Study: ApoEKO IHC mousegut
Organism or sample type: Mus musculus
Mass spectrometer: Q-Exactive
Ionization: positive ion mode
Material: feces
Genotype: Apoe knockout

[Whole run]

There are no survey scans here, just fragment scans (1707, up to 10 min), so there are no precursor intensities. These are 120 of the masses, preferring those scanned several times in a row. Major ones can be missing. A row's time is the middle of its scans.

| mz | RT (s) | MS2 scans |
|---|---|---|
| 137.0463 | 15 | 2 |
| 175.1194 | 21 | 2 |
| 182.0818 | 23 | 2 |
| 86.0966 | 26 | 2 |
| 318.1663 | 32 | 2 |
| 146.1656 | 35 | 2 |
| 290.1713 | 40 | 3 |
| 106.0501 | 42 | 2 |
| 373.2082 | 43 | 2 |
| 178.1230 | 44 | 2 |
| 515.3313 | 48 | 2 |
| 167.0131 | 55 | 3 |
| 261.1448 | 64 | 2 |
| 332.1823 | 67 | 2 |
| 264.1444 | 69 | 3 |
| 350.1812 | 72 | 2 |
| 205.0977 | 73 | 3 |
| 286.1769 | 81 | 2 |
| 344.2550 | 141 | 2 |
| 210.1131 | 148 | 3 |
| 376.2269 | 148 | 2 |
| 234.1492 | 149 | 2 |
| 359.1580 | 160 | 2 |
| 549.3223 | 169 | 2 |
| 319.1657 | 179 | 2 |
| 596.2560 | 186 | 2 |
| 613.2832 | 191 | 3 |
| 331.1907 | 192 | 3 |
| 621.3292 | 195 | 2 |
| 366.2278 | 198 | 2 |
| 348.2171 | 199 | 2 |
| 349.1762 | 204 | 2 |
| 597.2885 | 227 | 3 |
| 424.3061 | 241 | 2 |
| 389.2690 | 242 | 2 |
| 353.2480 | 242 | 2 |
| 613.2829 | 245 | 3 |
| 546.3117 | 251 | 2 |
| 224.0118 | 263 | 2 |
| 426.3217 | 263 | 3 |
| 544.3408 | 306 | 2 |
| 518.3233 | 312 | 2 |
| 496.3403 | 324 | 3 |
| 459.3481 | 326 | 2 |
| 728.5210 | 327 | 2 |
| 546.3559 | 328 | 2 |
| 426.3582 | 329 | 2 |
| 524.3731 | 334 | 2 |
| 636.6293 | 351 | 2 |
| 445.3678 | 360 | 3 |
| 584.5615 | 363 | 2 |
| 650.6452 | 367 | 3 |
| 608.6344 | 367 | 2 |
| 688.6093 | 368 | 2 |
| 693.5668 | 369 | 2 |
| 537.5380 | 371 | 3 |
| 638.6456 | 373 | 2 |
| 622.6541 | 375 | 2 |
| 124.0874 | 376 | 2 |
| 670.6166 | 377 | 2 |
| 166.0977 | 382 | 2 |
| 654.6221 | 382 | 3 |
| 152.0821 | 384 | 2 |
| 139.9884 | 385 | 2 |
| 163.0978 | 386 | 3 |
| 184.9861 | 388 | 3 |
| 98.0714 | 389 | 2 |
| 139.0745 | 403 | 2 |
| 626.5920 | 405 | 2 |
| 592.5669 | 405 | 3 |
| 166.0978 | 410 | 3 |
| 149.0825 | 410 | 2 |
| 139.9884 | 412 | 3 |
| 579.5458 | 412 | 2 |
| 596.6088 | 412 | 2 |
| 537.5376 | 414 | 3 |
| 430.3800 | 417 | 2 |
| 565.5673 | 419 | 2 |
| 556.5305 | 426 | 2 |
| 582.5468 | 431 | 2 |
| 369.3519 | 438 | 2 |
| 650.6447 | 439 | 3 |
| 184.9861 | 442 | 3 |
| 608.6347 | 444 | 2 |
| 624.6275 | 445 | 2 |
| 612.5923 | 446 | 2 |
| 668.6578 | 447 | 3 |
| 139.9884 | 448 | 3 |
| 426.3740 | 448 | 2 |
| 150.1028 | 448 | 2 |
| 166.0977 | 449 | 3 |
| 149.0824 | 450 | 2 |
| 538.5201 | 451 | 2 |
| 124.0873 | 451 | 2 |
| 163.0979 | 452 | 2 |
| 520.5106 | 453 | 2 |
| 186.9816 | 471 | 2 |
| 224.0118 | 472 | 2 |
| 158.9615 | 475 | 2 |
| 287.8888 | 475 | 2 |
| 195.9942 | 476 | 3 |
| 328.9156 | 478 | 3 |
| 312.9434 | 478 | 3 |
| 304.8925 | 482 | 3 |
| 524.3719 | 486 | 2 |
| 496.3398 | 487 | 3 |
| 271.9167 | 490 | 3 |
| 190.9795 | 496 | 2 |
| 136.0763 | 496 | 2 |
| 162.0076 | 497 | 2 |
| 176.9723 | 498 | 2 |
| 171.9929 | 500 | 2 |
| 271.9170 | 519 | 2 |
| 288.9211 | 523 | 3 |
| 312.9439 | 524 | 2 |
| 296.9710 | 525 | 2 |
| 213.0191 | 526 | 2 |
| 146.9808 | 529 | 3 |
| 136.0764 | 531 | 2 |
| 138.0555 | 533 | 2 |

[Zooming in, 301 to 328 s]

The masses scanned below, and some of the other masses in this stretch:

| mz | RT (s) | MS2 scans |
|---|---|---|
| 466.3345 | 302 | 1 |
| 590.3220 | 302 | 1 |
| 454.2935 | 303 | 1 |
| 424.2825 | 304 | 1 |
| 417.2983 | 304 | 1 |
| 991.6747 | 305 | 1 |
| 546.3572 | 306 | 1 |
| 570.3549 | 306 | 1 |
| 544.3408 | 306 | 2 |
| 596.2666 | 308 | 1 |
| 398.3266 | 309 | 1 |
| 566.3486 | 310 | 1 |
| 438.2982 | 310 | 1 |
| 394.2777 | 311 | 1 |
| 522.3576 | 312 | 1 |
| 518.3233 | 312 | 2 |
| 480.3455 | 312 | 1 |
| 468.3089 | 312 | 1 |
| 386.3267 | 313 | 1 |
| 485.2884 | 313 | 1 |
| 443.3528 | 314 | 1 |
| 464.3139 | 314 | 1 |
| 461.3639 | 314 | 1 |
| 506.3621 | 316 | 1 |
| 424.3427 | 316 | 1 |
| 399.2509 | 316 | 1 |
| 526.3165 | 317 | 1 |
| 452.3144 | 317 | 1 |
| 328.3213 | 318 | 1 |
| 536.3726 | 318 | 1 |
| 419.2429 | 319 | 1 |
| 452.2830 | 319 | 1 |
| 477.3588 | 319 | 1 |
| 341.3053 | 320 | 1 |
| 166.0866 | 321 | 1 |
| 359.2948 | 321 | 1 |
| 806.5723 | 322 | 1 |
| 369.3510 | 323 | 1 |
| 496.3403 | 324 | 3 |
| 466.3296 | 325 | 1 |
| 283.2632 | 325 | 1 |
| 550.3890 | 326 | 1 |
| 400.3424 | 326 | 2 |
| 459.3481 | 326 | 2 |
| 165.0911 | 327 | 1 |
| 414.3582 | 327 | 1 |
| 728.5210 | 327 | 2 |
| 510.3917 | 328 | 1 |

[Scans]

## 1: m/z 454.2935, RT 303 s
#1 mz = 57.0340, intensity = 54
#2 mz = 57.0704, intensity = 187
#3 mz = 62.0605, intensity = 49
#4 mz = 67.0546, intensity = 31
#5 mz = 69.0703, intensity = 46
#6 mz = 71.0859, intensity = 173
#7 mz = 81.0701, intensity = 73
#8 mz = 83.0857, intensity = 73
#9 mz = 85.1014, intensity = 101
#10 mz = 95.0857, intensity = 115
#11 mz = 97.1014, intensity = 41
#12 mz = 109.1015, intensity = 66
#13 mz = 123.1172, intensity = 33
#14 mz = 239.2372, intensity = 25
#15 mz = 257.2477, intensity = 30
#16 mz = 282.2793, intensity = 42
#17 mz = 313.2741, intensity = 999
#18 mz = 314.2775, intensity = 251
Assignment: [M+H]+ of LPE 16:0, C21H44NO7P (rule-based lipid annotation). The spectrum gives chain length, not branching or attachment site.
Peak assignments: 57.0340 = C3H5O+; 57.0704 = C4H9+; 62.0605 = C2H8NO+; 69.0703 = C5H9+; 71.0859 = C5H11+; 81.0701 = C6H9+; 83.0857 = C6H11+; 85.1014 = C6H13+; 95.0857 = C7H11+; 97.1014 = C7H13+; 109.1015 = C8H13+; 282.2793 = C18H36NO+; 313.2741 = C19H37O3+

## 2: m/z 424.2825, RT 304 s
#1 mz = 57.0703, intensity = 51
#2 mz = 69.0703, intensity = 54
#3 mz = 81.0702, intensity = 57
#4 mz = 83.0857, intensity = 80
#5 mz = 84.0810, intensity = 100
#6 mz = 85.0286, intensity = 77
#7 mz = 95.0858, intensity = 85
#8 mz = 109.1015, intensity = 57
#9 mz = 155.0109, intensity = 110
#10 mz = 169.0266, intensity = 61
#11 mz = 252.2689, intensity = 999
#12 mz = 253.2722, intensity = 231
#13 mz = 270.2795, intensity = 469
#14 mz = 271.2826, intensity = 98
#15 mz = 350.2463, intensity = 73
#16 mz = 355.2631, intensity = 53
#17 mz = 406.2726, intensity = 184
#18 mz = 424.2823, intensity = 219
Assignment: Level 3: related to LPE O-16:1, with -CH2 (-14.0157 Da). That gives C20H42NO6P ([M+H]+). The formula is firmer than the structure.
Peak assignments: 69.0703 = C5H9+; 81.0702 = C6H9+; 83.0857 = C6H11+; 84.0810 = C5H10N+; 95.0858 = C7H11+; 155.0109 = C3H8O5P+; 252.2689 = C17H34N+; 270.2795 = C17H36NO+; 350.2463 = C17H37NO4P+; 406.2726 = C20H41NO5P+; 424.2823 = precursor

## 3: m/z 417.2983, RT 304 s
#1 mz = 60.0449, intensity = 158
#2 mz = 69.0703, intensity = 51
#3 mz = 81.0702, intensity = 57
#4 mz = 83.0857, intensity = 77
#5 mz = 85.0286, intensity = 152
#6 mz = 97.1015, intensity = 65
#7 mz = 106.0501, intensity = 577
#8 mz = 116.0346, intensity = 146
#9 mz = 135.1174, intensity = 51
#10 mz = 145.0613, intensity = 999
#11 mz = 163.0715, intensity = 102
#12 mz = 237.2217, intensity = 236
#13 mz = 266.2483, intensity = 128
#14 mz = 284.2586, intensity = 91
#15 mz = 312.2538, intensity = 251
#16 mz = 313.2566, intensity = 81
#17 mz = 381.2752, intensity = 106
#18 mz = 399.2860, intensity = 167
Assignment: C21H41N2O6+; most likely C21H40N2O6 as [M+H]+. No structure assigned. Likely class: Carboxylic acids and derivatives.
Structure candidates for C21H40N2O6 [M+H]+, most likely first: CCCCCCCCCCCCCC(O)CC(=O)NCC(=O)NC(CO)C(=O)O (in silico): 0.15; CC(C)CCCCCCCCCCC(O)CC(=O)NCC(=O)NC(CO)C(=O)O (in silico): 0.06; other: 0.79
Peak assignments: 60.0449 = C2H6NO+; 69.0703 = C5H9+; 81.0702 = C6H9+; 83.0857 = C6H11+; 85.0286 = C4H5O2+; 97.1015 = C7H13+; 106.0501 = C3H8NO3+; 116.0346 = C4H6NO3+; 135.1174 = C10H15+; 145.0613 = C5H9N2O3+; 163.0715 = C5H11N2O4+; 237.2217 = C16H29O+; 266.2483 = C17H32NO+; 284.2586 = C17H34NO2+; 312.2538 = C18H34NO3+; 381.2752 = C21H37N2O4+; 399.2860 = C21H39N2O5+

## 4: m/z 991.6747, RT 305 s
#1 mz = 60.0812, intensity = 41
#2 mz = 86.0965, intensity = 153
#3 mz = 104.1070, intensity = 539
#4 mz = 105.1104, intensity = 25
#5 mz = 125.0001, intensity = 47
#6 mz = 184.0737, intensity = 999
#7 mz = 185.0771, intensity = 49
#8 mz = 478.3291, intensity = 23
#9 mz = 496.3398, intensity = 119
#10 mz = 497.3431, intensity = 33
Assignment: Composition C48H101N2O14P2+; not identified further. Likely class: Glycerophospholipids.
Peak assignments: 60.0812 = C3H10N+; 86.0965 = C5H12N+; 104.1070 = C5H14NO+; 125.0001 = C2H6O4P+; 184.0737 = C5H15NO4P+; 496.3398 = C24H51NO7P+

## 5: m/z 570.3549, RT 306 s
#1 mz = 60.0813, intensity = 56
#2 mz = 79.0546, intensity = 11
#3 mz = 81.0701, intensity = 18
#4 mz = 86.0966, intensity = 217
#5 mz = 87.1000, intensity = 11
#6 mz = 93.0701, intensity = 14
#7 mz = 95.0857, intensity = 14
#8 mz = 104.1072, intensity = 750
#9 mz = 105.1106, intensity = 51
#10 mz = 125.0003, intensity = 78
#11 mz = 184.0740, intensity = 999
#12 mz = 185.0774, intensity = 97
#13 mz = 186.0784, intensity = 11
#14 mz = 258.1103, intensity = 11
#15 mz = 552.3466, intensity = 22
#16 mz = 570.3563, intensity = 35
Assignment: Lipid: LPC 22:5 (C30H52NO7P, [M+H]+). The chain is known only by its carbons and double bonds.
Peak assignments: 60.0813 = C3H10N+; 86.0966 = C5H12N+; 104.1072 = C5H14NO+; 125.0003 = C2H6O4P+; 184.0740 = C5H15NO4P+; 570.3563 = precursor

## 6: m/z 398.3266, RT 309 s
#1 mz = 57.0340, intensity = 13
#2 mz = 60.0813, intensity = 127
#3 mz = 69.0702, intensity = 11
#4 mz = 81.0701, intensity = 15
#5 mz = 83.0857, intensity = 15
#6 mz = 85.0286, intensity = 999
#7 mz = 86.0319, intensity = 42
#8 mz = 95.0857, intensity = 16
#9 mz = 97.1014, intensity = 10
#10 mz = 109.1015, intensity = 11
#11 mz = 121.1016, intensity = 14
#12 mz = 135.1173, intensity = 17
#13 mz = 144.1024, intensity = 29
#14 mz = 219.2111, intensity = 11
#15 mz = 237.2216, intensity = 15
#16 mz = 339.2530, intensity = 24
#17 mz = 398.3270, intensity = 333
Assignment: Composition C23H44NO4+; not identified further. Likely class: Fatty Acyls.
Peak assignments: 60.0813 = C3H10N+; 85.0286 = C4H5O2+; 398.3270 = precursor

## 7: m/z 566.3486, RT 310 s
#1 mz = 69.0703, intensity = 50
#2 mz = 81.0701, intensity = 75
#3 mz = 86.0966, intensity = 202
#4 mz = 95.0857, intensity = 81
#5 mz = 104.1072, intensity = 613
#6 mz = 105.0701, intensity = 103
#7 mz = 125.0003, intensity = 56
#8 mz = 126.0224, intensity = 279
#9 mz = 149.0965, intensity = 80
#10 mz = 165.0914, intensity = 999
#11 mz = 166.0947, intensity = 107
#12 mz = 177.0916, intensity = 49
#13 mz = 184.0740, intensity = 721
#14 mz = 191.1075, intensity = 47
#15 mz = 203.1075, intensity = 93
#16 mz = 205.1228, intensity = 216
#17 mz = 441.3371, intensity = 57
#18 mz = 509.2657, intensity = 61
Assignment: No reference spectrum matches. No formula scored well. Fragments with one fitting formula: 149.0965 C10H13O+, 105.0701 C8H9+, 104.1072 C5H14NO+, 95.0857 C7H11+, 86.0966 C5H12N+, 81.0701 C6H9+, 69.0703 C5H9+.

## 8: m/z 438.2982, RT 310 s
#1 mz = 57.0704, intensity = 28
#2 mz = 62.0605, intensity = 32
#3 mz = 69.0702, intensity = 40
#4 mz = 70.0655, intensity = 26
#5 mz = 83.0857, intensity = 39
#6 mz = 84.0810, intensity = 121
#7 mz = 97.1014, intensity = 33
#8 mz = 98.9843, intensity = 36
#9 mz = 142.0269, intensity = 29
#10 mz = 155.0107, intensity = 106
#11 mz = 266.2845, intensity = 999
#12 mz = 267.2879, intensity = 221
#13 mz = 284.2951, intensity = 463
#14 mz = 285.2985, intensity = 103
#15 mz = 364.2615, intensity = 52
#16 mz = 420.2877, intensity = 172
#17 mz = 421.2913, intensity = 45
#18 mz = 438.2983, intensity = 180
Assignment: C21H44NO6P, [M+H]+: LPE O-16:1 or an isomer (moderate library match). (ether lysophosphatidylethanolamine).
Peak assignments: 83.0857 = C6H11+; 84.0810 = C5H10N+; 97.1014 = C7H13+; 98.9843 = H4O4P+; 142.0269 = C2H9NO4P+; 155.0107 = C3H8O5P+; 266.2845 = C18H36N+; 284.2951 = C18H38NO+; 364.2615 = C18H39NO4P+; 420.2877 = C21H43NO5P+; 438.2983 = precursor

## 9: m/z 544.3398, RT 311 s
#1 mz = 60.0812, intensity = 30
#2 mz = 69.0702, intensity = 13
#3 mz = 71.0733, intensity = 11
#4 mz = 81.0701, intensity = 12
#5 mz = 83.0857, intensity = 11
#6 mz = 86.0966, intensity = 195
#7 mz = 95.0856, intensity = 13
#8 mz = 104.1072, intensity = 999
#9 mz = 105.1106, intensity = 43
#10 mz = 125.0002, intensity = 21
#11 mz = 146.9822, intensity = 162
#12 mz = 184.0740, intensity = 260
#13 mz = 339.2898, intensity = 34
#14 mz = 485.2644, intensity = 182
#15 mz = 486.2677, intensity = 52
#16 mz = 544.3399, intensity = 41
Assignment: Lipid LPC 18:1 (C26H52NO7P, [M+Na]+), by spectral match. The chain is known only by its carbons and double bonds. Compound class: lysophosphatidylcholine.
Peak assignments: 81.0701 = C6H9+; 83.0857 = C6H11+; 86.0966 = C5H12N+; 95.0856 = C7H11+; 104.1072 = C5H14NO+; 146.9822 = C2H5NaO4P+; 339.2898 = C21H39O3+; 485.2644 = C23H43NaO7P+; 544.3399 = precursor

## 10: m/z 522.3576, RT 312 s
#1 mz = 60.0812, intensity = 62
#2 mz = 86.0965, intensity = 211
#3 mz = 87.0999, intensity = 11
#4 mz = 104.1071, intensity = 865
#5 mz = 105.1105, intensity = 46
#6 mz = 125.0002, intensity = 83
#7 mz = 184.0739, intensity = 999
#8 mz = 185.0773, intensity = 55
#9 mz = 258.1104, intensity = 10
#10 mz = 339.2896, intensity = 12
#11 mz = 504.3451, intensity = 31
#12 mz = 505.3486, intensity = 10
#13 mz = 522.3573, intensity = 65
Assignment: lysophosphatidylcholine; LPC 18:1; C26H52NO7P; [M+H]+.
Peak assignments: 60.0812 = C3H10N+; 86.0965 = C5H12N+; 104.1071 = C5H14NO+; 125.0002 = C2H6O4P+; 184.0739 = C5H15NO4P+; 522.3573 = precursor

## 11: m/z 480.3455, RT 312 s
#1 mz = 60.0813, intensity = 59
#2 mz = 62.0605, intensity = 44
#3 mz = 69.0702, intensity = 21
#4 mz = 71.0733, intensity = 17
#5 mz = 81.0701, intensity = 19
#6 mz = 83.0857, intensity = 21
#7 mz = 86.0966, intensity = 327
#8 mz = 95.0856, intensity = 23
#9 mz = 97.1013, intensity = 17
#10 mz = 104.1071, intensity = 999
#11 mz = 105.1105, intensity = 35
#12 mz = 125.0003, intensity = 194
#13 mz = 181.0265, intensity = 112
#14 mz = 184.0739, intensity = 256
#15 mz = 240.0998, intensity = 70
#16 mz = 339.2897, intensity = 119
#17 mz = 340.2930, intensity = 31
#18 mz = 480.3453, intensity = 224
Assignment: Composition C24H51NO6P+; not identified further. Likely class: Glycerophospholipids.
Peak assignments: 60.0813 = C3H10N+; 62.0605 = C2H8NO+; 86.0966 = C5H12N+; 104.1071 = C5H14NO+; 125.0003 = C2H6O4P+; 181.0265 = C5H10O5P+; 184.0739 = C5H15NO4P+; 240.0998 = C8H19NO5P+; 339.2897 = C21H39O3+; 480.3453 = precursor

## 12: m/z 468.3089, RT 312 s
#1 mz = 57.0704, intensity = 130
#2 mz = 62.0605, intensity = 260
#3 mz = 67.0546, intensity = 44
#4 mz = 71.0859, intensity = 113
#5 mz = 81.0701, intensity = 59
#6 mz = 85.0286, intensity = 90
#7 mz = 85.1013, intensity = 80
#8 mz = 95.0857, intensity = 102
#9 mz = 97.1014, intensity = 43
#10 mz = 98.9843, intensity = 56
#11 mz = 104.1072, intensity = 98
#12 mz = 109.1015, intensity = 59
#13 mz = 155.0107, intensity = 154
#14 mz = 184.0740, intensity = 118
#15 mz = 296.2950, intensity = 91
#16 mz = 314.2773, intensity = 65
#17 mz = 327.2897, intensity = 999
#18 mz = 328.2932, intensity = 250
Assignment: Composition C22H47NO7P+; not identified further. Likely class: Glycerophospholipids.
Peak assignments: 57.0704 = C4H9+; 62.0605 = C2H8NO+; 67.0546 = C5H7+; 71.0859 = C5H11+; 81.0701 = C6H9+; 85.0286 = C4H5O2+; 85.1013 = C6H13+; 95.0857 = C7H11+; 97.1014 = C7H13+; 98.9843 = H4O4P+; 104.1072 = C5H14NO+; 109.1015 = C8H13+; 155.0107 = C3H8O5P+; 184.0740 = C5H15NO4P+; 296.2950 = C19H38NO+; 327.2897 = C20H39O3+

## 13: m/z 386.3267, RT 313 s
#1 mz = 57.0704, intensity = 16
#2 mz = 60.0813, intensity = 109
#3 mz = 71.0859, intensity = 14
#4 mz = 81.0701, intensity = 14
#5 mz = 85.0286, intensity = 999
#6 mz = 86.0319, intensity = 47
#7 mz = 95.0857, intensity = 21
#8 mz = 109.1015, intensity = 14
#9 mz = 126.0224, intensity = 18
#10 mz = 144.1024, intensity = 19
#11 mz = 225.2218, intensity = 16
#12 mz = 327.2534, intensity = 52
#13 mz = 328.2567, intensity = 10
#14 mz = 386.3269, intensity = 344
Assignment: Fragments are those of a acylcarnitine. Mass fits CAR 15:0, C22H43NO4, as [M+H]+. Branching and the place of the chain on the backbone are not determined.
Peak assignments: 60.0813 = C3H10N+; 85.0286 = C4H5O2+; 327.2534 = C19H35O4+; 386.3269 = precursor

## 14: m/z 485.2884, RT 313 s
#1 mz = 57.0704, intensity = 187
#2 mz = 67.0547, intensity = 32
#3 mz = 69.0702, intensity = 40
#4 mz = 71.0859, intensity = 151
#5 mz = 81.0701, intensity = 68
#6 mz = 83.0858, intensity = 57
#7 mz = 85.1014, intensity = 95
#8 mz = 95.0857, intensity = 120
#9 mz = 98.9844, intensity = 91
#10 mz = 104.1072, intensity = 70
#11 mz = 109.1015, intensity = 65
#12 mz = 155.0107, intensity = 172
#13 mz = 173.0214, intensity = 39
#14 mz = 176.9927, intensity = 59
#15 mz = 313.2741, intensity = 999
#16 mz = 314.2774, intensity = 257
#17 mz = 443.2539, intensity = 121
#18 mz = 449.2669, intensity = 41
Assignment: Tentative: LPG 16:0 (C22H45O9P, [M+H]+). Class: lysophosphatidylglycerol.
Peak assignments: 109.1015 = C8H13+; 155.0107 = C3H8O5P+; 173.0214 = C3H10O6P+; 313.2741 = C19H37O3+; 449.2669 = C22H42O7P+

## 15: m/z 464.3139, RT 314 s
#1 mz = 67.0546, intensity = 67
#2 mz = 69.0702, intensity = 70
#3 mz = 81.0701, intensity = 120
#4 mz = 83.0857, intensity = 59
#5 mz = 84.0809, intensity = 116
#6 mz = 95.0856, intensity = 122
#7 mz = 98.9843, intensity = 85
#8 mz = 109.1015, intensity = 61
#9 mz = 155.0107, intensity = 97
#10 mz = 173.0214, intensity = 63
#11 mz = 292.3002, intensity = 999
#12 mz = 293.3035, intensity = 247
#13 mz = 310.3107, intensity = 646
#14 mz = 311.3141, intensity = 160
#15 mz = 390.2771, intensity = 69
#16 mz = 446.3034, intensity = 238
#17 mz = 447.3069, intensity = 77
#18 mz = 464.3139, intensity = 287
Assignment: C23H47NO6P+; most likely C23H46NO6P as [M+H]+. No structure assigned. Likely class: Glycerophospholipids.
Structure candidates for C23H46NO6P [M+H]+, most likely first: CCCCCC=CCC=CCCCCCCCCNCCOP(=O)(O)OCC(O)CO (in silico): 0.13; other: 0.87
Peak assignments: 67.0546 = C5H7+; 69.0702 = C5H9+; 81.0701 = C6H9+; 83.0857 = C6H11+; 84.0809 = C5H10N+; 95.0856 = C7H11+; 98.9843 = H4O4P+; 109.1015 = C8H13+; 155.0107 = C3H8O5P+; 173.0214 = C3H10O6P+; 292.3002 = C20H38N+; 310.3107 = C20H40NO+; 390.2771 = C20H41NO4P+; 446.3034 = C23H45NO5P+; 464.3139 = precursor

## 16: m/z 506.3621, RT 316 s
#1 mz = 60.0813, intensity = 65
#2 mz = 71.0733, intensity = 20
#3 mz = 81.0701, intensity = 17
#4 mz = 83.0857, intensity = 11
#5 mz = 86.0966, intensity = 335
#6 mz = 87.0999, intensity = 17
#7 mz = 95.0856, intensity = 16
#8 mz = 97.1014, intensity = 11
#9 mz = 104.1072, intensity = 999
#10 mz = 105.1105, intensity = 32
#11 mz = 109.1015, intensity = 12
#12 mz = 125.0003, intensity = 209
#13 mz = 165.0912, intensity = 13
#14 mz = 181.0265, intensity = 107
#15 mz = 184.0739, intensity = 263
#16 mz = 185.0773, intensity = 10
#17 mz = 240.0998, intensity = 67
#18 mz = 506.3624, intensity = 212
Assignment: [M+H]+ of LPC O-18:2, C26H52NO6P.
Peak assignments: 60.0813 = C3H10N+; 86.0966 = C5H12N+; 104.1072 = C5H14NO+; 125.0003 = C2H6O4P+; 181.0265 = C5H10O5P+; 184.0739 = C5H15NO4P+; 240.0998 = C8H19NO5P+; 506.3624 = precursor

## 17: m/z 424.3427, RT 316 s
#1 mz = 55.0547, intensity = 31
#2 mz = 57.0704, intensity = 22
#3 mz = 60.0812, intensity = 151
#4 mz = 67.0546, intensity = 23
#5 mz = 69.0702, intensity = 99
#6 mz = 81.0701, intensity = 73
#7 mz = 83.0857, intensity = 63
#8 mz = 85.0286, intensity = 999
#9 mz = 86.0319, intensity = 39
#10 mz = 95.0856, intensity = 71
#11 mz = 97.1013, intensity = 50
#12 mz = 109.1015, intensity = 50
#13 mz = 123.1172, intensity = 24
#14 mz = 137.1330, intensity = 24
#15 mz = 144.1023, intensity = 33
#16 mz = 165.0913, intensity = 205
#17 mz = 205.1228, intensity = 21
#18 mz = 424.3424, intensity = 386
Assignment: Composition C25H46NO4+; not identified further. Likely class: Fatty Acyls.
Peak assignments: 60.0812 = C3H10N+; 69.0702 = C5H9+; 81.0701 = C6H9+; 83.0857 = C6H11+; 85.0286 = C4H5O2+; 95.0856 = C7H11+; 97.1013 = C7H13+; 109.1015 = C8H13+; 165.0913 = C10H13O2+; 424.3424 = precursor

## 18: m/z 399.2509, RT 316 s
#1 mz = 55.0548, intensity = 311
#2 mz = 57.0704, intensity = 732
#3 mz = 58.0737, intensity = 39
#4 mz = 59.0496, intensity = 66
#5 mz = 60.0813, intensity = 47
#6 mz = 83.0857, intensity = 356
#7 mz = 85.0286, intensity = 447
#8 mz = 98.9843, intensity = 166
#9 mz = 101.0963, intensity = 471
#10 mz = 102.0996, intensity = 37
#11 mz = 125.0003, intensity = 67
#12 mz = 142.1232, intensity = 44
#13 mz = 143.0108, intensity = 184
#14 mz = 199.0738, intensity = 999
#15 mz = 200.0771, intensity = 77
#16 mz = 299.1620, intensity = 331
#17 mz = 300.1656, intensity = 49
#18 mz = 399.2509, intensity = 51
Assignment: Best structure, with high confidence: Tri(butoxyethyl)phosphate, CCCCOCCOP(=O)(OCCOCCCC)OCCOCCCC (C18H39O7P, [M+H]+). Likely class: Organic phosphoric acids and derivatives.
Structure candidates for C18H39O7P [M+H]+, most likely first: Tri(butoxyethyl)phosphate, CCCCOCCOP(=O)(OCCOCCCC)OCCOCCCC: 0.95; other: 0.05
Peak assignments: 55.0548 = C4H7+; 57.0704 = C4H9+ (piece *CCCC); 59.0496 = C3H7O+; 83.0857 = C6H11+; 85.0286 = C4H5O2+; 98.9843 = H4O4P+; 101.0963 = C6H13O+ (piece *CCOCCCC); 125.0003 = C2H6O4P+; 143.0108 = C2H8O5P+; 199.0738 = C6H16O5P+; 299.1620 = C12H28O6P+ (piece *OP(=O)(OCCOCCCC)OCCOCCCC); 399.2509 = precursor

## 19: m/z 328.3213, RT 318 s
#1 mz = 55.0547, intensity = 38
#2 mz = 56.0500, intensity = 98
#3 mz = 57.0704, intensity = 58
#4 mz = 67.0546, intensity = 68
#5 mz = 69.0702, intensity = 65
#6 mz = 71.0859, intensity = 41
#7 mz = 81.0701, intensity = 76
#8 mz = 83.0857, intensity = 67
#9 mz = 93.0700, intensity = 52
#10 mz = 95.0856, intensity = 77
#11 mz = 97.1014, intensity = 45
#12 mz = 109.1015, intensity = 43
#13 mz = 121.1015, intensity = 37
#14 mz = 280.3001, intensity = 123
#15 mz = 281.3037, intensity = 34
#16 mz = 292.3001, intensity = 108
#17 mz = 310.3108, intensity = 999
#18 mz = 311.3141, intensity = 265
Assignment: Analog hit: SPB 17:1;O2 | [M+H]+ | delta +42.0470 | +C3H6. That gives C20H41NO2 ([M+H]+). Reads as C3H6 more (longer chain). Treat the relationship as a lead only.
Peak assignments: 55.0547 = C4H7+; 56.0500 = C3H6N+; 57.0704 = C4H9+; 67.0546 = C5H7+; 69.0702 = C5H9+; 71.0859 = C5H11+; 81.0701 = C6H9+; 83.0857 = C6H11+; 93.0700 = C7H9+; 95.0856 = C7H11+; 97.1014 = C7H13+; 109.1015 = C8H13+; 121.1015 = C9H13+; 280.3001 = C19H38N+; 292.3001 = C20H38N+; 310.3108 = C20H40NO+

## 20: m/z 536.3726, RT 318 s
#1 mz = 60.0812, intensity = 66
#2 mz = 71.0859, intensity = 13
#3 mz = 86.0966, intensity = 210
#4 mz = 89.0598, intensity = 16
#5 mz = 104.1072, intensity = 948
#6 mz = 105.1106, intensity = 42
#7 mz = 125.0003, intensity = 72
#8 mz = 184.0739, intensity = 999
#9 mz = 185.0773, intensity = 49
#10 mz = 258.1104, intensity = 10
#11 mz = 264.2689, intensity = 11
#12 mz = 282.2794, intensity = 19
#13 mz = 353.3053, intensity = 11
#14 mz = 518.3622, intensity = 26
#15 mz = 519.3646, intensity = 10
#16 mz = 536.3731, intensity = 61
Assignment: Lipid: LPC 19:1 (C27H54NO7P, [M+H]+).
Peak assignments: 60.0812 = C3H10N+; 86.0966 = C5H12N+; 104.1072 = C5H14NO+; 125.0003 = C2H6O4P+; 184.0739 = C5H15NO4P+; 536.3731 = precursor

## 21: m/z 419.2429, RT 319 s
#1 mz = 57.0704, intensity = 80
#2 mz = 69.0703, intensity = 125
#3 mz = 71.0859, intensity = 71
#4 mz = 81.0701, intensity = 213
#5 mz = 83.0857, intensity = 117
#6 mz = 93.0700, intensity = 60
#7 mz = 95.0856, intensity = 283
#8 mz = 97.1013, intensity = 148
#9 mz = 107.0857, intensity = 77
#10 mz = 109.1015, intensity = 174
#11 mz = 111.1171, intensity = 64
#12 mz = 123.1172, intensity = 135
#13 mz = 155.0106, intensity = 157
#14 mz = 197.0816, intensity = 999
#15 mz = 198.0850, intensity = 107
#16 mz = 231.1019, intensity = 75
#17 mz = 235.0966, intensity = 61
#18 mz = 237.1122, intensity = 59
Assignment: Composition C24H35O6+; not identified further. Likely class: Prenol lipids.
Peak assignments: 57.0704 = C4H9+; 69.0703 = C5H9+; 71.0859 = C5H11+; 81.0701 = C6H9+; 83.0857 = C6H11+; 93.0700 = C7H9+; 95.0856 = C7H11+; 97.1013 = C7H13+; 107.0857 = C8H11+; 109.1015 = C8H13+; 111.1171 = C8H15+; 123.1172 = C9H15+; 197.0816 = C10H13O4+; 231.1019 = C14H15O3+; 235.0966 = C13H15O4+; 237.1122 = C13H17O4+

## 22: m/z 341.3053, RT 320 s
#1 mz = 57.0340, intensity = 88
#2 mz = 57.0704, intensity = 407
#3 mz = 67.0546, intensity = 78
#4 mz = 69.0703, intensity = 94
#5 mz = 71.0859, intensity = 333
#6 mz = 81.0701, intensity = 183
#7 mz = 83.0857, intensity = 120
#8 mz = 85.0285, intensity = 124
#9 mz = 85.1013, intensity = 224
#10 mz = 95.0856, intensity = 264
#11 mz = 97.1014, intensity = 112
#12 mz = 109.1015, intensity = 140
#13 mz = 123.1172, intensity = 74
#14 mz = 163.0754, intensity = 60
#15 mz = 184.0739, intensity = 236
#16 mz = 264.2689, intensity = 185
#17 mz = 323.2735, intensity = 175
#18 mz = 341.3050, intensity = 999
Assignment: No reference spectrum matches. No formula scored well. Fragments with one fitting formula: 123.1172 C9H15+, 109.1015 C8H13+, 97.1014 C7H13+, 95.0856 C7H11+, 85.1013 C6H13+, 85.0285 C4H5O2+, 83.0857 C6H11+, 81.0701 C6H9+, 71.0859 C5H11+, 69.0703 C5H9+, 67.0546 C5H7+, 57.0704 C4H9+, 57.0340 C3H5O+.

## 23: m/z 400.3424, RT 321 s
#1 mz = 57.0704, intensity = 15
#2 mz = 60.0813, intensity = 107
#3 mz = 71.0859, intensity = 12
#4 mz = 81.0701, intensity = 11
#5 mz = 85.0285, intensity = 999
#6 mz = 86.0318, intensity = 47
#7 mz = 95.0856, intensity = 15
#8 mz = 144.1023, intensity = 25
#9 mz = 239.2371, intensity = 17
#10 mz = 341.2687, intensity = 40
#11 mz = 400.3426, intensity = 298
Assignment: Composition C23H46NO4+; not identified further. Likely class: Fatty Acyls.
Peak assignments: 60.0813 = C3H10N+; 85.0285 = C4H5O2+; 341.2687 = C20H37O4+; 400.3426 = precursor

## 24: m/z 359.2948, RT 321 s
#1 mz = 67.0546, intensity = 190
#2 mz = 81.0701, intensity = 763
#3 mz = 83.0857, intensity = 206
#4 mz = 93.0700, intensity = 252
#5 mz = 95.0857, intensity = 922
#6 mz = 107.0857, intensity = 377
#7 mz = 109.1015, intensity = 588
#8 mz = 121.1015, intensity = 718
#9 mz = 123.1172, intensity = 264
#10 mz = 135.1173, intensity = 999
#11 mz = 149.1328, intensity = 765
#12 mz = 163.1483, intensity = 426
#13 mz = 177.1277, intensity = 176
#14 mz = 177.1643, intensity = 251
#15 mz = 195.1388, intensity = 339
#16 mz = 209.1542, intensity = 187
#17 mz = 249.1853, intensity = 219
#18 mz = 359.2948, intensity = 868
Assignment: [M+H-H2O]+ of Lithocholic acid (C24H40O3); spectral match. CC(CCC(=O)O)C1CCC2C3CCC4CC(O)CCC4(C)C3CCC12C Isomers are not excluded. Class: Steroids and steroid derivatives.
Peak assignments: 67.0546 = C5H7+; 81.0701 = C6H9+; 83.0857 = C6H11+; 93.0700 = C7H9+; 95.0857 = C7H11+; 107.0857 = C8H11+; 109.1015 = C8H13+; 121.1015 = C9H13+; 123.1172 = C9H15+; 135.1173 = C10H15+; 149.1328 = C11H17+; 163.1483 = C12H19+; 177.1277 = C12H17O+; 177.1643 = C13H21+; 195.1388 = C12H19O2+; 209.1542 = C13H21O2+; 249.1853 = C16H25O2+; 359.2948 = precursor

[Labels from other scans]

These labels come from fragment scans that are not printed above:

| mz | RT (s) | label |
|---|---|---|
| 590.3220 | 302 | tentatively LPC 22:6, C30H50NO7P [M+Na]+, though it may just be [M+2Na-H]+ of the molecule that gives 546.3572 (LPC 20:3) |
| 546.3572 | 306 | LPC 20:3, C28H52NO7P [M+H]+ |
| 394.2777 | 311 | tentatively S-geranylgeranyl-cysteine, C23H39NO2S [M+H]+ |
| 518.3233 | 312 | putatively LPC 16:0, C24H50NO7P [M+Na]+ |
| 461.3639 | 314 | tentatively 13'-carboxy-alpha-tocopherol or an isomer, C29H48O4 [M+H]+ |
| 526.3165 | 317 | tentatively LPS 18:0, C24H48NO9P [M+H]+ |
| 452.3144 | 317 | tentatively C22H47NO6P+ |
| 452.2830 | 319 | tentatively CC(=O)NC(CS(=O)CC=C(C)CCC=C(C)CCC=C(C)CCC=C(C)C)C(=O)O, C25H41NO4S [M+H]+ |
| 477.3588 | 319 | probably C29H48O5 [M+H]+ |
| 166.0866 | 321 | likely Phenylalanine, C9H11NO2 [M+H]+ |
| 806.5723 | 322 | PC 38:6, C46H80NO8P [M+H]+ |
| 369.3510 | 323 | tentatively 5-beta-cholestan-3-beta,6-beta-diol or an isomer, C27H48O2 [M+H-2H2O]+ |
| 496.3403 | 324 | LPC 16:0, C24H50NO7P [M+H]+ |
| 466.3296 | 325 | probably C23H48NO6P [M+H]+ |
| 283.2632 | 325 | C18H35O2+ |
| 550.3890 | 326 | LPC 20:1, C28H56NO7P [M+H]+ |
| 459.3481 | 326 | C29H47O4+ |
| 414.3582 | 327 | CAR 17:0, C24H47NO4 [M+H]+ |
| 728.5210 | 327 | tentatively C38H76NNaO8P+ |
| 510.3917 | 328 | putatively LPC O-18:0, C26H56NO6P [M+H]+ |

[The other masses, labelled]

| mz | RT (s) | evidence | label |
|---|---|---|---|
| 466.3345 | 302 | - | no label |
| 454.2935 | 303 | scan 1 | LPE 16:0, C21H44NO7P [M+H]+ |
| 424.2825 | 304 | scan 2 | probably C20H42NO6P [M+H]+ |
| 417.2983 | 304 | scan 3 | probably C21H40N2O6 [M+H]+ |
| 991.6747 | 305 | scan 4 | C48H101N2O14P2+ |
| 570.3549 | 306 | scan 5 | LPC 22:5, C30H52NO7P [M+H]+ |
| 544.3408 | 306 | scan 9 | putatively LPC 18:1, C26H52NO7P [M+Na]+ |
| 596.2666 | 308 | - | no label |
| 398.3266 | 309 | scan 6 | C23H44NO4+ |
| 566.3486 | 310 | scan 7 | no label |
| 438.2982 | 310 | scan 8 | tentatively LPE O-16:1 or an isomer, C21H44NO6P [M+H]+ |
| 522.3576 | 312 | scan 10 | LPC 18:1, C26H52NO7P [M+H]+ |
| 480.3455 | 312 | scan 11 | C24H51NO6P+ |
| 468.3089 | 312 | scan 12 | C22H47NO7P+ |
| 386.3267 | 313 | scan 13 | CAR 15:0, C22H43NO4 [M+H]+ |
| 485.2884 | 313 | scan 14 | tentatively LPG 16:0 or an isomer, C22H45O9P [M+H]+ |
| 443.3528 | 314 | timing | probably [M+H-H2O]+ of the molecule that gives 461.3639 (tentatively 13'-carboxy-alpha-tocopherol or an isomer) |
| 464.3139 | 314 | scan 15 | probably C23H46NO6P [M+H]+ |
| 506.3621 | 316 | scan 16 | LPC O-18:2, C26H52NO6P [M+H]+ |
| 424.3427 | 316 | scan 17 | C25H46NO4+ |
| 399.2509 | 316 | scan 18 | Tri(butoxyethyl)phosphate, C18H39O7P [M+H]+, usually a lab contaminant |
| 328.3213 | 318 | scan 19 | probably C20H41NO2 [M+H]+ |
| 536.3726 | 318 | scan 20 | LPC 19:1, C27H54NO7P [M+H]+ |
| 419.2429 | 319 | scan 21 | C24H35O6+ |
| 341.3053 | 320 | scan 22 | no label |
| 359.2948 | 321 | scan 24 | putatively Lithocholic acid, C24H40O3 [M+H-H2O]+ |
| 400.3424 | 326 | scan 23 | C23H46NO4+ |
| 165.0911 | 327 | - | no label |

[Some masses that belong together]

- At 314 s, 2 masses probably come from one molecule, tentatively 13'-carboxy-alpha-tocopherol or an isomer (C29H48O4): 461.3639 [M+H]+ and 443.3528 [M+H-H2O]+.